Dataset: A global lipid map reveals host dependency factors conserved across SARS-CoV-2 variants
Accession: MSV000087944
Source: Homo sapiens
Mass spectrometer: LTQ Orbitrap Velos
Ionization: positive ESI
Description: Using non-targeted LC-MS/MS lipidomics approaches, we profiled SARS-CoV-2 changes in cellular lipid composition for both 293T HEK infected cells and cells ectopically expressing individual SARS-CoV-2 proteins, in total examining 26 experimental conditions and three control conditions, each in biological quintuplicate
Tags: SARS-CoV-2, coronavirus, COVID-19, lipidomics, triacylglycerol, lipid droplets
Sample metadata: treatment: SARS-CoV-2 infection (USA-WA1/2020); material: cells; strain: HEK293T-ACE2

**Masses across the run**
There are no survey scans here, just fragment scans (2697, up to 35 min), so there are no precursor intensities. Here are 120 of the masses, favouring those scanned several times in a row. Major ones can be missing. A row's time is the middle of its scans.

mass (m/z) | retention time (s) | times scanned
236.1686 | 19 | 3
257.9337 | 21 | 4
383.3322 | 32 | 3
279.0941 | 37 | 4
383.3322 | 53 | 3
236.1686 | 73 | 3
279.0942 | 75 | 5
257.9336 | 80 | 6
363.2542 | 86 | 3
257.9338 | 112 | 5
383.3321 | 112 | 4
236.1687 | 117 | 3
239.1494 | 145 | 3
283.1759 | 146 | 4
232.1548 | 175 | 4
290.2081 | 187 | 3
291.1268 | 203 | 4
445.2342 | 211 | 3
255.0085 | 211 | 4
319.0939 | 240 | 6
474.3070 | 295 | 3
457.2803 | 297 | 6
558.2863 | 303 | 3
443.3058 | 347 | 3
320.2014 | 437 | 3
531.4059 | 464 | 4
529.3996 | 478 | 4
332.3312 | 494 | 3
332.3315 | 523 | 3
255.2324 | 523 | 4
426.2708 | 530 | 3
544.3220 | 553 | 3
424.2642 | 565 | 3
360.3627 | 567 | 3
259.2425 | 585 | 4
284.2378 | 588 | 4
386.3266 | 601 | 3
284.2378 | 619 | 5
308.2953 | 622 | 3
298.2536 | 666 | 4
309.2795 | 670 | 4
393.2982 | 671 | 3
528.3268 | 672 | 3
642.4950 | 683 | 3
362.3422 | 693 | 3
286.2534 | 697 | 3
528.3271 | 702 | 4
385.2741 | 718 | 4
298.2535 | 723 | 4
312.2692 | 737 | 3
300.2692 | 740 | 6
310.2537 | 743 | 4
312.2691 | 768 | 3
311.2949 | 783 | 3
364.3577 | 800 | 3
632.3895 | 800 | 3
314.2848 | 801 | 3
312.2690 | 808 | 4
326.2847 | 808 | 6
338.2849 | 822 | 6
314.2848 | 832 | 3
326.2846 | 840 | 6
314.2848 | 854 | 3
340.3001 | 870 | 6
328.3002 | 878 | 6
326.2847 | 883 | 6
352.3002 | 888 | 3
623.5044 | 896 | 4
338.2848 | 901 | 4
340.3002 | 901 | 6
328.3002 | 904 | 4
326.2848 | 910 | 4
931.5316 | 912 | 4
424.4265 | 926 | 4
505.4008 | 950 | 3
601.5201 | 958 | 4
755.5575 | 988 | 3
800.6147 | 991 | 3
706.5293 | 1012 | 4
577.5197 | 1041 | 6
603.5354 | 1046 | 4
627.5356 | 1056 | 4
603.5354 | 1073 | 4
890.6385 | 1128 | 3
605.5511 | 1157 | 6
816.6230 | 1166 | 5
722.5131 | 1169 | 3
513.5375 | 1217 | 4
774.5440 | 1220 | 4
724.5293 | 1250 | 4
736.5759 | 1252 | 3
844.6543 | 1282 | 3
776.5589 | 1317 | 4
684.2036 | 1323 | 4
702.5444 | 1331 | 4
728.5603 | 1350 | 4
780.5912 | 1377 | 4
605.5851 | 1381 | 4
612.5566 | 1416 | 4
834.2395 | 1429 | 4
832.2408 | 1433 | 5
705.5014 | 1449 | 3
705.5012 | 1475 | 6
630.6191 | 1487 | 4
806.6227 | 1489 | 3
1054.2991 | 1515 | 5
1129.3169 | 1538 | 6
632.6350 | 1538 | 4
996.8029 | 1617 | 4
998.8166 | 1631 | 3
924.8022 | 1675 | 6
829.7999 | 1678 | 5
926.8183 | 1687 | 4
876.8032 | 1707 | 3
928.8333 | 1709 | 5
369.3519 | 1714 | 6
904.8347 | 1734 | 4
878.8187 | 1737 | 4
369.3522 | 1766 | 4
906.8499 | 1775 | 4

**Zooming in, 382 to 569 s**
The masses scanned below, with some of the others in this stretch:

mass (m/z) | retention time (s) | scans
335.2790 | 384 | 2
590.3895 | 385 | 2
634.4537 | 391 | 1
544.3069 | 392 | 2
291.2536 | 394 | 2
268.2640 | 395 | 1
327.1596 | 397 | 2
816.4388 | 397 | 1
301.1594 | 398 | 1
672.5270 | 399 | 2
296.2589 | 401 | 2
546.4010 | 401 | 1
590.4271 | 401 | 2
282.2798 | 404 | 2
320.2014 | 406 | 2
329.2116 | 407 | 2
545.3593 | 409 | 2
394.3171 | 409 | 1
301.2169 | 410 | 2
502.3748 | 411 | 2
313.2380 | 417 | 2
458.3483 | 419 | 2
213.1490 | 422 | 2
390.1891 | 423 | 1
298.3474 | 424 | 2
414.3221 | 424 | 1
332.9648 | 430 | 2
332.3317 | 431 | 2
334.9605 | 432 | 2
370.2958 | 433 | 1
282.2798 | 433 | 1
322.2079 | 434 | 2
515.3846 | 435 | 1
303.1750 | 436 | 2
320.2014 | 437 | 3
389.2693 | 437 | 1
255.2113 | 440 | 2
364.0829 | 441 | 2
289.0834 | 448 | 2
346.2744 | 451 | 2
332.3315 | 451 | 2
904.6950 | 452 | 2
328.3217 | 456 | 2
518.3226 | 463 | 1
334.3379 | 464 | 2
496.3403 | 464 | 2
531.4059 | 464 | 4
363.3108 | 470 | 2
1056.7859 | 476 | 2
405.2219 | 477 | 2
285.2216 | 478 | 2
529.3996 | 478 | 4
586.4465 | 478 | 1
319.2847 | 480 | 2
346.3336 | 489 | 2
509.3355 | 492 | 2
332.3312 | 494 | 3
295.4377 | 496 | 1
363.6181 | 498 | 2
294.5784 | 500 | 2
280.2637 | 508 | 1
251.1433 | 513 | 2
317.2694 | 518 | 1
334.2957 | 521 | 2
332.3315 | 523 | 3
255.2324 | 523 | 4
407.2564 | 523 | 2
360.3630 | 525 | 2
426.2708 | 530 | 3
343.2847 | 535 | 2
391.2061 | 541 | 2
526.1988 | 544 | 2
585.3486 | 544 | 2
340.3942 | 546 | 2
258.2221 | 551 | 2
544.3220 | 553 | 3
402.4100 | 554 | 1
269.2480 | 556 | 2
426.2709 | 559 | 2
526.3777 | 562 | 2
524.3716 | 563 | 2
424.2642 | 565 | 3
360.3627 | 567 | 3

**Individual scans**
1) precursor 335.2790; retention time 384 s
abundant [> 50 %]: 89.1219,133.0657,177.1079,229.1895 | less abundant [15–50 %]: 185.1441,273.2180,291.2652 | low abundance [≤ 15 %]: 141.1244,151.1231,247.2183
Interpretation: The ion is C18H39O5+. A better scan would help confirm this. Some main peaks are unassigned, so the spectrum may be mixed.

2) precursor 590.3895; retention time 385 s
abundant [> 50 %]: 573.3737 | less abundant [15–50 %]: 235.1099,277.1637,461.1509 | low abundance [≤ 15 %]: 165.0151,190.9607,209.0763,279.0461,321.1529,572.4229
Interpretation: The ion is C30H56NO10+. A better scan would help confirm this. Some main peaks are unassigned, so the spectrum may be mixed.

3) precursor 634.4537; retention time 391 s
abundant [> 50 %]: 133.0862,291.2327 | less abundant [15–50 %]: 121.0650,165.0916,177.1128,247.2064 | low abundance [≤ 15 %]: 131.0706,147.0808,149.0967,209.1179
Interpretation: Tentatively Nonoxynol-9, CCCCCCCCCc1ccc(OCCOCCOCCOCCOCCOCCOCCOCCOCCO)cc1 (C33H60O10, [M+NH4]+). Confidence 0.52. Likely class: Phenol ethers.
Assigned peaks: 291.2327: C19H31O2+; 247.2064: C17H27O+; 209.1179: C12H17O3+; 177.1128: C8H17O4+; 165.0916: C10H13O2+; 149.0967: C10H13O+; 147.0808: C10H11O+; 133.0862: C6H13O3+; 131.0706: C6H11O3+; 121.0650: C8H9O+
Chance of each structure for C33H60O10 [M+NH4]+: Nonoxynol-9, CCCCCCCCCc1ccc(OCCOCCOCCOCCOCCOCCOCCOCCOCCO)cc1, p=0.52; CCC(C)CCC(CC)c1ccc(OCCOCCOCCOCCOCCOCCOCCOCCOCCO)cc1, p=0.07; CCC(C)CC(C)(CC)c1ccc(OCCOCCOCCOCCOCCOCCOCCOCCOCCO)cc1, p=0.06; CCCCCCC(C)(C)c1ccc(OCCOCCOCCOCCOCCOCCOCCOCCOCCO)cc1, p=0.05; none of these, p=0.30

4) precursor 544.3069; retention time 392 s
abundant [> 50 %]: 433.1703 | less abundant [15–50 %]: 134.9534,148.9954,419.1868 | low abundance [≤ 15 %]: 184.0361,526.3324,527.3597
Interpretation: Ion formula probably C34H42NO5+. A better scan would help confirm this. Some main peaks are unassigned, so the spectrum may be mixed.

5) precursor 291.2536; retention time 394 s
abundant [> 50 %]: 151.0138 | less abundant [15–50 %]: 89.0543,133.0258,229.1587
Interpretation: The ion is C16H35O4+. A better scan would help confirm this. Some main peaks are unassigned, so the spectrum may be mixed.

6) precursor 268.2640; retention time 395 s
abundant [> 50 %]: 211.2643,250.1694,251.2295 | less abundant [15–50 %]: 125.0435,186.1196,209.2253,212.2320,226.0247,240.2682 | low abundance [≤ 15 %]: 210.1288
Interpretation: Ion formula probably C17H34NO+. A better scan would help confirm this. Some main peaks are unassigned, so the spectrum may be mixed.

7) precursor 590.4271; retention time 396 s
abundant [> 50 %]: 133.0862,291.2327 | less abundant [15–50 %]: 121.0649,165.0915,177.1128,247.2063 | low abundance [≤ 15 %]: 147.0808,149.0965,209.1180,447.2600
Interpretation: Tentatively CCCCCCCCCc1ccc(OCCOCCOCCOCCOCCOCCOCCOCCO)cc1 or a related isomer (C31H56O9, [M+NH4]+). Confidence 0.52.
Assigned peaks: 447.2600: C22H39O9+; 291.2327: C19H31O2+; 247.2063: C17H27O+; 209.1180: C12H17O3+; 165.0915: C10H13O2+; 149.0965: C10H13O+; 147.0808: C10H11O+; 121.0649: C8H9O+
Chance of each structure for C31H56O9 [M+NH4]+: CCCCCCCCCc1ccc(OCCOCCOCCOCCOCCOCCOCCOCCO)cc1, p=0.32; CCCCCCC(C)(C)c1ccc(OCCOCCOCCOCCOCCOCCOCCOCCO)cc1, p=0.06; CCC(C)CCC(CC)c1ccc(OCCOCCOCCOCCOCCOCCOCCOCCO)cc1, p=0.04; CCCCC(CCCC)c1ccc(OCCOCCOCCOCCOCCOCCOCCOCCO)cc1, p=0.04; CCCCCC(C)(CC)c1ccc(OCCOCCOCCOCCOCCOCCOCCOCCO)cc1, p=0.03; none of these, p=0.51

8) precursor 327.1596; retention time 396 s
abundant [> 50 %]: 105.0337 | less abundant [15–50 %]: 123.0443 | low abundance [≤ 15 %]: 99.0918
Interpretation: Ion C20H23O4+, likely [M+H]+ of C20H22O4; structure open. Confidence 0.97. Likely class: Benzene and substituted derivatives.
Assigned peaks: 123.0443: C7H7O2+; 105.0337: C7H5O+
Chance of each structure for C20H22O4 [M+H]+: 6-benzoyloxyhexyl benzoate, O=C(OCCCCCCOC(=O)c1ccccc1)c1ccccc1, p=0.44; none of these, p=0.56

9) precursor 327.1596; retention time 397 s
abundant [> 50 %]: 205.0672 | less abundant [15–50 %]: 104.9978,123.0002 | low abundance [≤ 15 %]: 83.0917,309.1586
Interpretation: Ion formula probably C20H23O4+. Some main peaks are unassigned, so the spectrum may be mixed.

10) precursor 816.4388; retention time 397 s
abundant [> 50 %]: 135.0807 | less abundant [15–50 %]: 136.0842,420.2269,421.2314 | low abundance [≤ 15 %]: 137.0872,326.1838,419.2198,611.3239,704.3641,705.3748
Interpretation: Ion formula probably C51H60NO8+. The selected precursor is its M+2 isotope peak.

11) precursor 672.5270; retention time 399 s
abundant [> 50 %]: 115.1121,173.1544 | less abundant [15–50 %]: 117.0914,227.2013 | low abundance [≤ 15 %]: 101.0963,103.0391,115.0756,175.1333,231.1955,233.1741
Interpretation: Ion C34H74NO11+, likely [M+NH4]+ of C34H70O11; structure open. Confidence 0.95. Likely class: Organooxygen compounds.
Assigned peaks: 231.1955: C13H27O3+; 227.2013: C14H27O2+; 175.1333: C9H19O3+; 173.1544: C10H21O2+; 117.0914: C6H13O2+; 115.1121: C7H15O+; 115.0756: C6H11O2+; 103.0391: C4H7O3+; 101.0963: C6H13O+
Chance of each structure for C34H70O11 [M+NH4]+: CCCCOC(C)COC(C)COC(C)COC(C)COC(C)COC(C)COC(C)COC(C)COC(C)COC(C)CO, p=0.20; CCCCOCC(C)OCC(C)OCC(C)OCC(C)OCC(C)OCC(C)OCC(C)OCC(C)OCC(C)OCC(C)O (in silico), p=0.13; none of these, p=0.67

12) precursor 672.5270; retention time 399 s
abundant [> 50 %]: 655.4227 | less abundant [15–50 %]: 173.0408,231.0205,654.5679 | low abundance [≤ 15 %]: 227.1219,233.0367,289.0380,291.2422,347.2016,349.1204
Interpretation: The ion is C34H74NO11+. A better scan would help confirm this. Some main peaks are unassigned, so the spectrum may be mixed.

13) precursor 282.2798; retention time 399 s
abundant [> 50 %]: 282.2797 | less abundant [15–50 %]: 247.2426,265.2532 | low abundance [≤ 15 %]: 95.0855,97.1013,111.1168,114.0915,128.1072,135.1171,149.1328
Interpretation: A weak lead: FA 18:1 amide, C18H35NO, [M+H]+. Confidence 0.61.
Assigned peaks: 282.2797: precursor; 265.2532: C18H33O+ (loss of NH3); 247.2426: C18H31+ (loss of H2O + NH3); 149.1328: C11H17+; 135.1171: C10H15+; 128.1072: C7H14NO+; 114.0915: C6H12NO+; 111.1168: C8H15+; 97.1013: C7H13+; 95.0855: C7H11+

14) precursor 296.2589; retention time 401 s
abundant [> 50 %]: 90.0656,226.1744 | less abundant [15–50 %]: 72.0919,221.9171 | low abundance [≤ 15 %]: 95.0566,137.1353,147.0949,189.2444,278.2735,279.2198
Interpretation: Ion formula probably C18H34NO2+. Some main peaks are unassigned, so the spectrum may be mixed.

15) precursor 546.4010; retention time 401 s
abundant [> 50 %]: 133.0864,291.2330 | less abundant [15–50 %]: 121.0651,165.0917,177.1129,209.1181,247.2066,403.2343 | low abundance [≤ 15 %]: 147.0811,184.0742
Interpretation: Tentatively CCCCCCCCCc1ccc(OCCOCCOCCOCCOCCOCCOCCO)cc1 or a related isomer (C29H52O8, [M+NH4]+). Confidence 0.51.
Assigned peaks: 403.2343: C20H35O8+; 291.2330: C19H31O2+; 247.2066: C17H27O+; 209.1181: C12H17O3+; 165.0917: C10H13O2+; 147.0811: C10H11O+; 121.0651: C8H9O+
Chance of each structure for C29H52O8 [M+NH4]+: CCCCCCCCCc1ccc(OCCOCCOCCOCCOCCOCCOCCO)cc1, p=0.21; CCCCCCC(C)(C)c1ccc(OCCOCCOCCOCCOCCOCCOCCO)cc1, p=0.17; none of these, p=0.62

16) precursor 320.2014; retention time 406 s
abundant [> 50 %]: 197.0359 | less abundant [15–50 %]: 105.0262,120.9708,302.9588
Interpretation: Ion formula probably C22H26NO+. A better scan would help confirm this. Some main peaks are unassigned, so the spectrum may be mixed.

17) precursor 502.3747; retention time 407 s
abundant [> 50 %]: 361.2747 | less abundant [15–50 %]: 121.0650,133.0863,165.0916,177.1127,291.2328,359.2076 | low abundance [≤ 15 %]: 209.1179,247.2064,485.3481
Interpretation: The ion is C27H52NO7+. Confidence 0.95.
Assigned peaks: 485.3481: C27H49O7+ (loss of NH3); 359.2076: C18H31O7+; 247.2064: C17H27O+; 209.1179: C12H17O3+; 165.0916: C10H13O2+; 121.0650: C8H9O+

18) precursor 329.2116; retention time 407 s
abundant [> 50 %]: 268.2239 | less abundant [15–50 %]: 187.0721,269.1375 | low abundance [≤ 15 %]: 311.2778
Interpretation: The ion is C21H29O3+. A better scan would help confirm this. Some main peaks are unassigned, so the spectrum may be mixed.

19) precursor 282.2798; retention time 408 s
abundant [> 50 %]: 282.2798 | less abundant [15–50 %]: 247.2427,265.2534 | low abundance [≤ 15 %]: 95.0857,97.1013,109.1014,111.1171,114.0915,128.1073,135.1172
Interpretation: Lipid FA 18:1 amide (C18H35NO, [M+H]+), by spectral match. The chain is known only by its carbons and double bonds. (fatty acid amide).
Assigned peaks: 282.2798: precursor; 265.2534: C18H33O+ (loss of NH3); 247.2427: C18H31+ (loss of H2O + NH3); 135.1172: C10H15+; 128.1073: C7H14NO+; 114.0915: C6H12NO+; 111.1171: C8H15+; 109.1014: C8H13+; 97.1013: C7H13+; 95.0857: C7H11+

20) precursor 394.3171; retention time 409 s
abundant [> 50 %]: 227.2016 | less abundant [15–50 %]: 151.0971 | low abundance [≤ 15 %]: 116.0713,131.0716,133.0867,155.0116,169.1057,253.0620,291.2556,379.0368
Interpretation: The ion is C20H44NO6+.

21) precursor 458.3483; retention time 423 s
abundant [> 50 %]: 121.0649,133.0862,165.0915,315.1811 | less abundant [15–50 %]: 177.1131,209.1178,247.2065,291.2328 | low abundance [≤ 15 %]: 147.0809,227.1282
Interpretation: Ion C25H48NO6+, likely [M+NH4]+ of C25H44O6; structure open. Confidence 1.00. Likely class: Benzene and substituted derivatives.
Assigned peaks: 315.1811: C16H27O6+; 247.2065: C17H27O+; 227.1282: C12H19O4+; 209.1178: C12H17O3+; 165.0915: C10H13O2+; 147.0809: C10H11O+; 121.0649: C8H9O+
Chance of each structure for C25H44O6 [M+NH4]+: CCCCCCC(C)(C)c1ccc(OCCOCCOCCOCCOCCO)cc1, p=0.43; CCCCCCCCCc1ccc(OCCOCCOCCOCCOCCO)cc1, p=0.11; CCCCCC(C)(CC)c1ccc(OCCOCCOCCOCCOCCO)cc1, p=0.04; CCC(C)CCC(CC)c1ccc(OCCOCCOCCOCCOCCO)cc1, p=0.04; none of these, p=0.38

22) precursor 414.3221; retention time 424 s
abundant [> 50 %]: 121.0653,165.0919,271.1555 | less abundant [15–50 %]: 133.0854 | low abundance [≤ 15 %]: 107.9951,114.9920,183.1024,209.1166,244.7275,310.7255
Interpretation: Ion C23H44NO5+, likely [M+NH4]+ of C23H40O5; structure open. Confidence 0.98.
Assigned peaks: 271.1555: C14H23O5+; 183.1024: C10H15O3+; 165.0919: C10H13O2+; 121.0653: C8H9O+
Chance of each structure for C23H40O5 [M+NH4]+: CCCCCCC(C)(C)c1ccc(OCCOCCOCCOCCO)cc1, p=0.19; none of these, p=0.81

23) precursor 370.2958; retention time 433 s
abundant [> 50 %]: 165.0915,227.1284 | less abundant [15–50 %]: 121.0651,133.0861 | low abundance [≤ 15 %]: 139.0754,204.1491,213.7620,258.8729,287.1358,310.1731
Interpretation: The ion is C21H40NO4+. Confidence 1.00. Likely class: Phenol ethers.
Assigned peaks: 227.1284: C12H19O4+; 165.0915: C10H13O2+; 139.0754: C8H11O2+; 121.0651: C8H9O+

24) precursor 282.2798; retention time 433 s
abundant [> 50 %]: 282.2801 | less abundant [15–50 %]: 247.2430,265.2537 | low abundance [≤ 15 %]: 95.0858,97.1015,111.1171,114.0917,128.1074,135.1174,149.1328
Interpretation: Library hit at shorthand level: FA 18:1 amide | C18H35NO | [M+H]+. Belongs to fatty acid amide.
Assigned peaks: 282.2801: precursor; 265.2537: C18H33O+ (loss of NH3); 247.2430: C18H31+ (loss of H2O + NH3); 149.1328: C11H17+; 135.1174: C10H15+; 128.1074: C7H14NO+; 114.0917: C6H12NO+; 111.1171: C8H15+; 97.1015: C7H13+; 95.0858: C7H11+

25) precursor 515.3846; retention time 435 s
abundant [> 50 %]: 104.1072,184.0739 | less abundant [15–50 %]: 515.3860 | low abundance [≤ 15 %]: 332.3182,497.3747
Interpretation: Level 4: C31H50N2O4 | [M+H]+.
Assigned peaks: 515.3860: precursor; 497.3747: C31H49N2O3+ (loss of H2O); 104.1072: C5H14NO+

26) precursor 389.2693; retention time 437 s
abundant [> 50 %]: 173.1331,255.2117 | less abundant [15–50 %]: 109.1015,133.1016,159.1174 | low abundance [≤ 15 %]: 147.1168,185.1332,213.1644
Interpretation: The ion is C24H37O4+. Confidence 1.00. Likely class: Prenol lipids.
Assigned peaks: 255.2117: C19H27+; 213.1644: C16H21+; 185.1332: C14H17+; 173.1331: C13H17+; 159.1174: C12H15+; 133.1016: C10H13+; 109.1015: C8H13+

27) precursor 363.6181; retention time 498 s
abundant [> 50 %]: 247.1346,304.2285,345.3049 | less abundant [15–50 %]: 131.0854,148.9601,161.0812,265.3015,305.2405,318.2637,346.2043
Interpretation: By mass alone: 161.0812 C7H13O4+, 131.0854 C10H11+.

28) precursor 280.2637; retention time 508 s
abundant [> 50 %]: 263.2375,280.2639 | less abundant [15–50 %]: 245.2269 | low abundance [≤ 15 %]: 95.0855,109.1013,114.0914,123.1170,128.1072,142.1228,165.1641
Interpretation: Likely the lipid FA 18:2 amide (C18H33NO, [M+H]+). Confidence 0.73.
Assigned peaks: 280.2639: precursor; 263.2375: C18H31O+ (loss of NH3); 245.2269: C18H29+ (loss of H2O + NH3); 165.1641: C12H21+; 142.1228: C8H16NO+; 128.1072: C7H14NO+; 123.1170: C9H15+; 114.0914: C6H12NO+; 109.1013: C8H13+; 95.0855: C7H11+

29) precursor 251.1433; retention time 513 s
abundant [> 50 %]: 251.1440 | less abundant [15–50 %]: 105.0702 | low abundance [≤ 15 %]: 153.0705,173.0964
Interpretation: The ion is C18H19O+. Confidence 0.98.
Assigned peaks: 251.1440: precursor; 173.0964: C12H13O+ (loss of C6H6); 105.0702: C8H9+

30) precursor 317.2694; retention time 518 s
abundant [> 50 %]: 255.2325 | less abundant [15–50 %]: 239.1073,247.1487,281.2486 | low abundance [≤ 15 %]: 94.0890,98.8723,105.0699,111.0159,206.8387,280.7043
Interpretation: Ion C18H37O4+, likely [M+H]+ of C18H36O4; structure open. Confidence 0.96.
Assigned peaks: 281.2486: C18H33O2+ (loss of 2 H2O); 255.2325: C16H31O2+ (loss of C2H6O2); 105.0699: C8H9+
Chance of each structure for C18H36O4 [M+H]+: 2-(2-hydroxyethoxy)ethyl tetradecanoate, CCCCCCCCCCCCCC(=O)OCCOCCO, p=0.27; none of these, p=0.73

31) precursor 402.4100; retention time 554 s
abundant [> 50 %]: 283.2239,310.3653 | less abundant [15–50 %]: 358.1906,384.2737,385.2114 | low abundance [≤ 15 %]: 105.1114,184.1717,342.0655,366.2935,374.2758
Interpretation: The ion is C28H52N+. A better scan would help confirm this. Some main peaks are unassigned, so the spectrum may be mixed.

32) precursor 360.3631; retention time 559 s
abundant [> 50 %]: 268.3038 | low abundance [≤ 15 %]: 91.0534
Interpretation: The ion is C25H46N+. A better scan would help confirm this. Some main peaks are unassigned, so the spectrum may be mixed.

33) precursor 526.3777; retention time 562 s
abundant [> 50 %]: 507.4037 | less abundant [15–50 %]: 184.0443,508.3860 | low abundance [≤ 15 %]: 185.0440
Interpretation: Ion formula probably C26H55NO7P+. The selected precursor is its M+2 isotope peak.

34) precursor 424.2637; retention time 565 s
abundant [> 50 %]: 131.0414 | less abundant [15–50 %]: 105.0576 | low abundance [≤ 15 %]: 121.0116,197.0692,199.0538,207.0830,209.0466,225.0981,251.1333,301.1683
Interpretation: The ion is C30H34NO+. A better scan would help confirm this. Some main peaks are unassigned, so the spectrum may be mixed.

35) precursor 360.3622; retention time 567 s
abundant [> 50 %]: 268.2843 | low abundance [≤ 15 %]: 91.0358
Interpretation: Ion formula probably C25H46N+. Some main peaks are unassigned, so the spectrum may be mixed.

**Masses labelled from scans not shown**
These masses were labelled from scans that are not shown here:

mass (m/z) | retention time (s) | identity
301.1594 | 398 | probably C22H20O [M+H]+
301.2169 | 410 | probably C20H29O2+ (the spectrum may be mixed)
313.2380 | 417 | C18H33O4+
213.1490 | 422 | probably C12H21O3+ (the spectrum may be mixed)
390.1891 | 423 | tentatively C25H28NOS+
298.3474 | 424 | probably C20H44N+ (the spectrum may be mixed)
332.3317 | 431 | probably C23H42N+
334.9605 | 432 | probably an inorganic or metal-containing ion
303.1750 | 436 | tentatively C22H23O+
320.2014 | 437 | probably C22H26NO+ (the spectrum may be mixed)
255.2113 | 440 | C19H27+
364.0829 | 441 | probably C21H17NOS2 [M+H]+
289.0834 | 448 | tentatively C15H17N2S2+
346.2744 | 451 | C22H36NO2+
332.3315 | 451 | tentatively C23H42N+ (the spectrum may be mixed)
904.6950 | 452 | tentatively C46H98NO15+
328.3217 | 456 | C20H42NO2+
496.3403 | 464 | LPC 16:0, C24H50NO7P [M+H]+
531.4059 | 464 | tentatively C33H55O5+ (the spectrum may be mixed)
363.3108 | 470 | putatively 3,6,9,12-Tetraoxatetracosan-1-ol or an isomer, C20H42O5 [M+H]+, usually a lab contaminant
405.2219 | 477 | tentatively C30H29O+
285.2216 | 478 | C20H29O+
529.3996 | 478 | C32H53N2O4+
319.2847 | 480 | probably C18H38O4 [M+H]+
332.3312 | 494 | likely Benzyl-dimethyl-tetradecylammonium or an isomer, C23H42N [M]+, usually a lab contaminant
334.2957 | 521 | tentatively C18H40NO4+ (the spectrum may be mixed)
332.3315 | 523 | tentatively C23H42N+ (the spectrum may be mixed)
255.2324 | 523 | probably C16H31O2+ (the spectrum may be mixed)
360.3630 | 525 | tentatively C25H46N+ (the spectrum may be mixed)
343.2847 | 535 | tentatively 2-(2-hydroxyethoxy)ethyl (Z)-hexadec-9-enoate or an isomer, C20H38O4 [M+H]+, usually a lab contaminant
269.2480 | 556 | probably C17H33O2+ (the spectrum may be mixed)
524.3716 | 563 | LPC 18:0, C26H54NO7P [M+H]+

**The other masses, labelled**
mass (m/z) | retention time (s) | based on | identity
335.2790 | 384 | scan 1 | probably C18H39O5+ (the spectrum may be mixed)
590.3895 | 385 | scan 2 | probably C30H56NO10+ (the spectrum may be mixed)
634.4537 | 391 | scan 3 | tentatively Nonoxynol-9, C33H60O10 [M+NH4]+, usually a lab contaminant
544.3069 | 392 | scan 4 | tentatively C34H42NO5+ (the spectrum may be mixed)
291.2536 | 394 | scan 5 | probably C16H35O4+ (the spectrum may be mixed)
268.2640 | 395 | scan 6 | tentatively C17H34NO+ (the spectrum may be mixed)
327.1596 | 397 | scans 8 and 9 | probably C20H22O4 [M+H]+
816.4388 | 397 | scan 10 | perhaps an isotope peak of C51H60NO8+
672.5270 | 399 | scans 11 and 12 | probably C34H70O11 [M+NH4]+
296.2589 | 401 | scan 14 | tentatively C18H34NO2+ (the spectrum may be mixed)
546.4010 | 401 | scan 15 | tentatively CCCCCCCCCc1ccc(OCCOCCOCCOCCOCCOCCOCCO)cc1 or an isomer, C29H52O8 [M+NH4]+, usually a lab contaminant
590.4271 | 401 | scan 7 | tentatively CCCCCCCCCc1ccc(OCCOCCOCCOCCOCCOCCOCCOCCO)cc1 or an isomer, C31H56O9 [M+NH4]+, usually a lab contaminant
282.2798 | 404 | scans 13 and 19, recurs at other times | putatively FA 18:1 amide, C18H35NO [M+H]+, usually a lab contaminant (perhaps background, or a peak's tail)
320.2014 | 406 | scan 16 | tentatively C22H26NO+ (the spectrum may be mixed)
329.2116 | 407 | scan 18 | probably C21H29O3+ (the spectrum may be mixed)
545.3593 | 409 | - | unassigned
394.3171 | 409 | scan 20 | probably C20H44NO6+
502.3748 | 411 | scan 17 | C27H52NO7+, in a PEG-type series, so probably a contaminant
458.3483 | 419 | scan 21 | probably C25H44O6 [M+NH4]+, in a PEG-type series, so probably a contaminant
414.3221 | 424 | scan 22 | probably C23H40O5 [M+NH4]+, in a PEG-type series, so probably a contaminant
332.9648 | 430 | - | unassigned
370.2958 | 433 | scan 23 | C21H40NO4+, in a PEG-type series, so probably a contaminant
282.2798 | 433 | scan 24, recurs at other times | putatively FA 18:1 amide, C18H35NO [M+H]+, usually a lab contaminant (perhaps background, or a peak's tail)
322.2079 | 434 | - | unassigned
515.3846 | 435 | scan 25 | probably C31H50N2O4 [M+H]+
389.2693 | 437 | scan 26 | C24H37O4+
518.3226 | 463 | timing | probably [M+Na]+ of the molecule that gives 496.3403 (LPC 16:0)
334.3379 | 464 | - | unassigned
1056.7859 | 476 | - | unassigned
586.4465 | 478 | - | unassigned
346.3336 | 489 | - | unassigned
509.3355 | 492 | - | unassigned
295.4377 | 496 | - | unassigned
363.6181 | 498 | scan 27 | unassigned
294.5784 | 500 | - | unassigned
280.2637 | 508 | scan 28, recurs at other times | likely FA 18:2 amide, C18H33NO [M+H]+ (perhaps background, or a peak's tail)
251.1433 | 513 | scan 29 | C18H19O+
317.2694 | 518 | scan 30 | probably C18H36O4 [M+H]+
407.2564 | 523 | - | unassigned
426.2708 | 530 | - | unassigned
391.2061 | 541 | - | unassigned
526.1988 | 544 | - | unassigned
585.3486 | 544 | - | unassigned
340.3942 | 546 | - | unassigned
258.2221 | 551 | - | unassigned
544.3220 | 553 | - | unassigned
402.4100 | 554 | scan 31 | probably C28H52N+ (the spectrum may be mixed)
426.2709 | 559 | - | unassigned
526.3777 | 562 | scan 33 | perhaps an isotope peak of C26H55NO7P+
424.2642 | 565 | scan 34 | probably C30H34NO+ (the spectrum may be mixed)
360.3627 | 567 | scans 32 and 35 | probably C25H46N+ (the spectrum may be mixed)

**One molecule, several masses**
- At 464 s, 2 masses probably come from one molecule, LPC 16:0 (C24H50NO7P): 496.3403 [M+H]+ and 518.3226 [M+Na]+.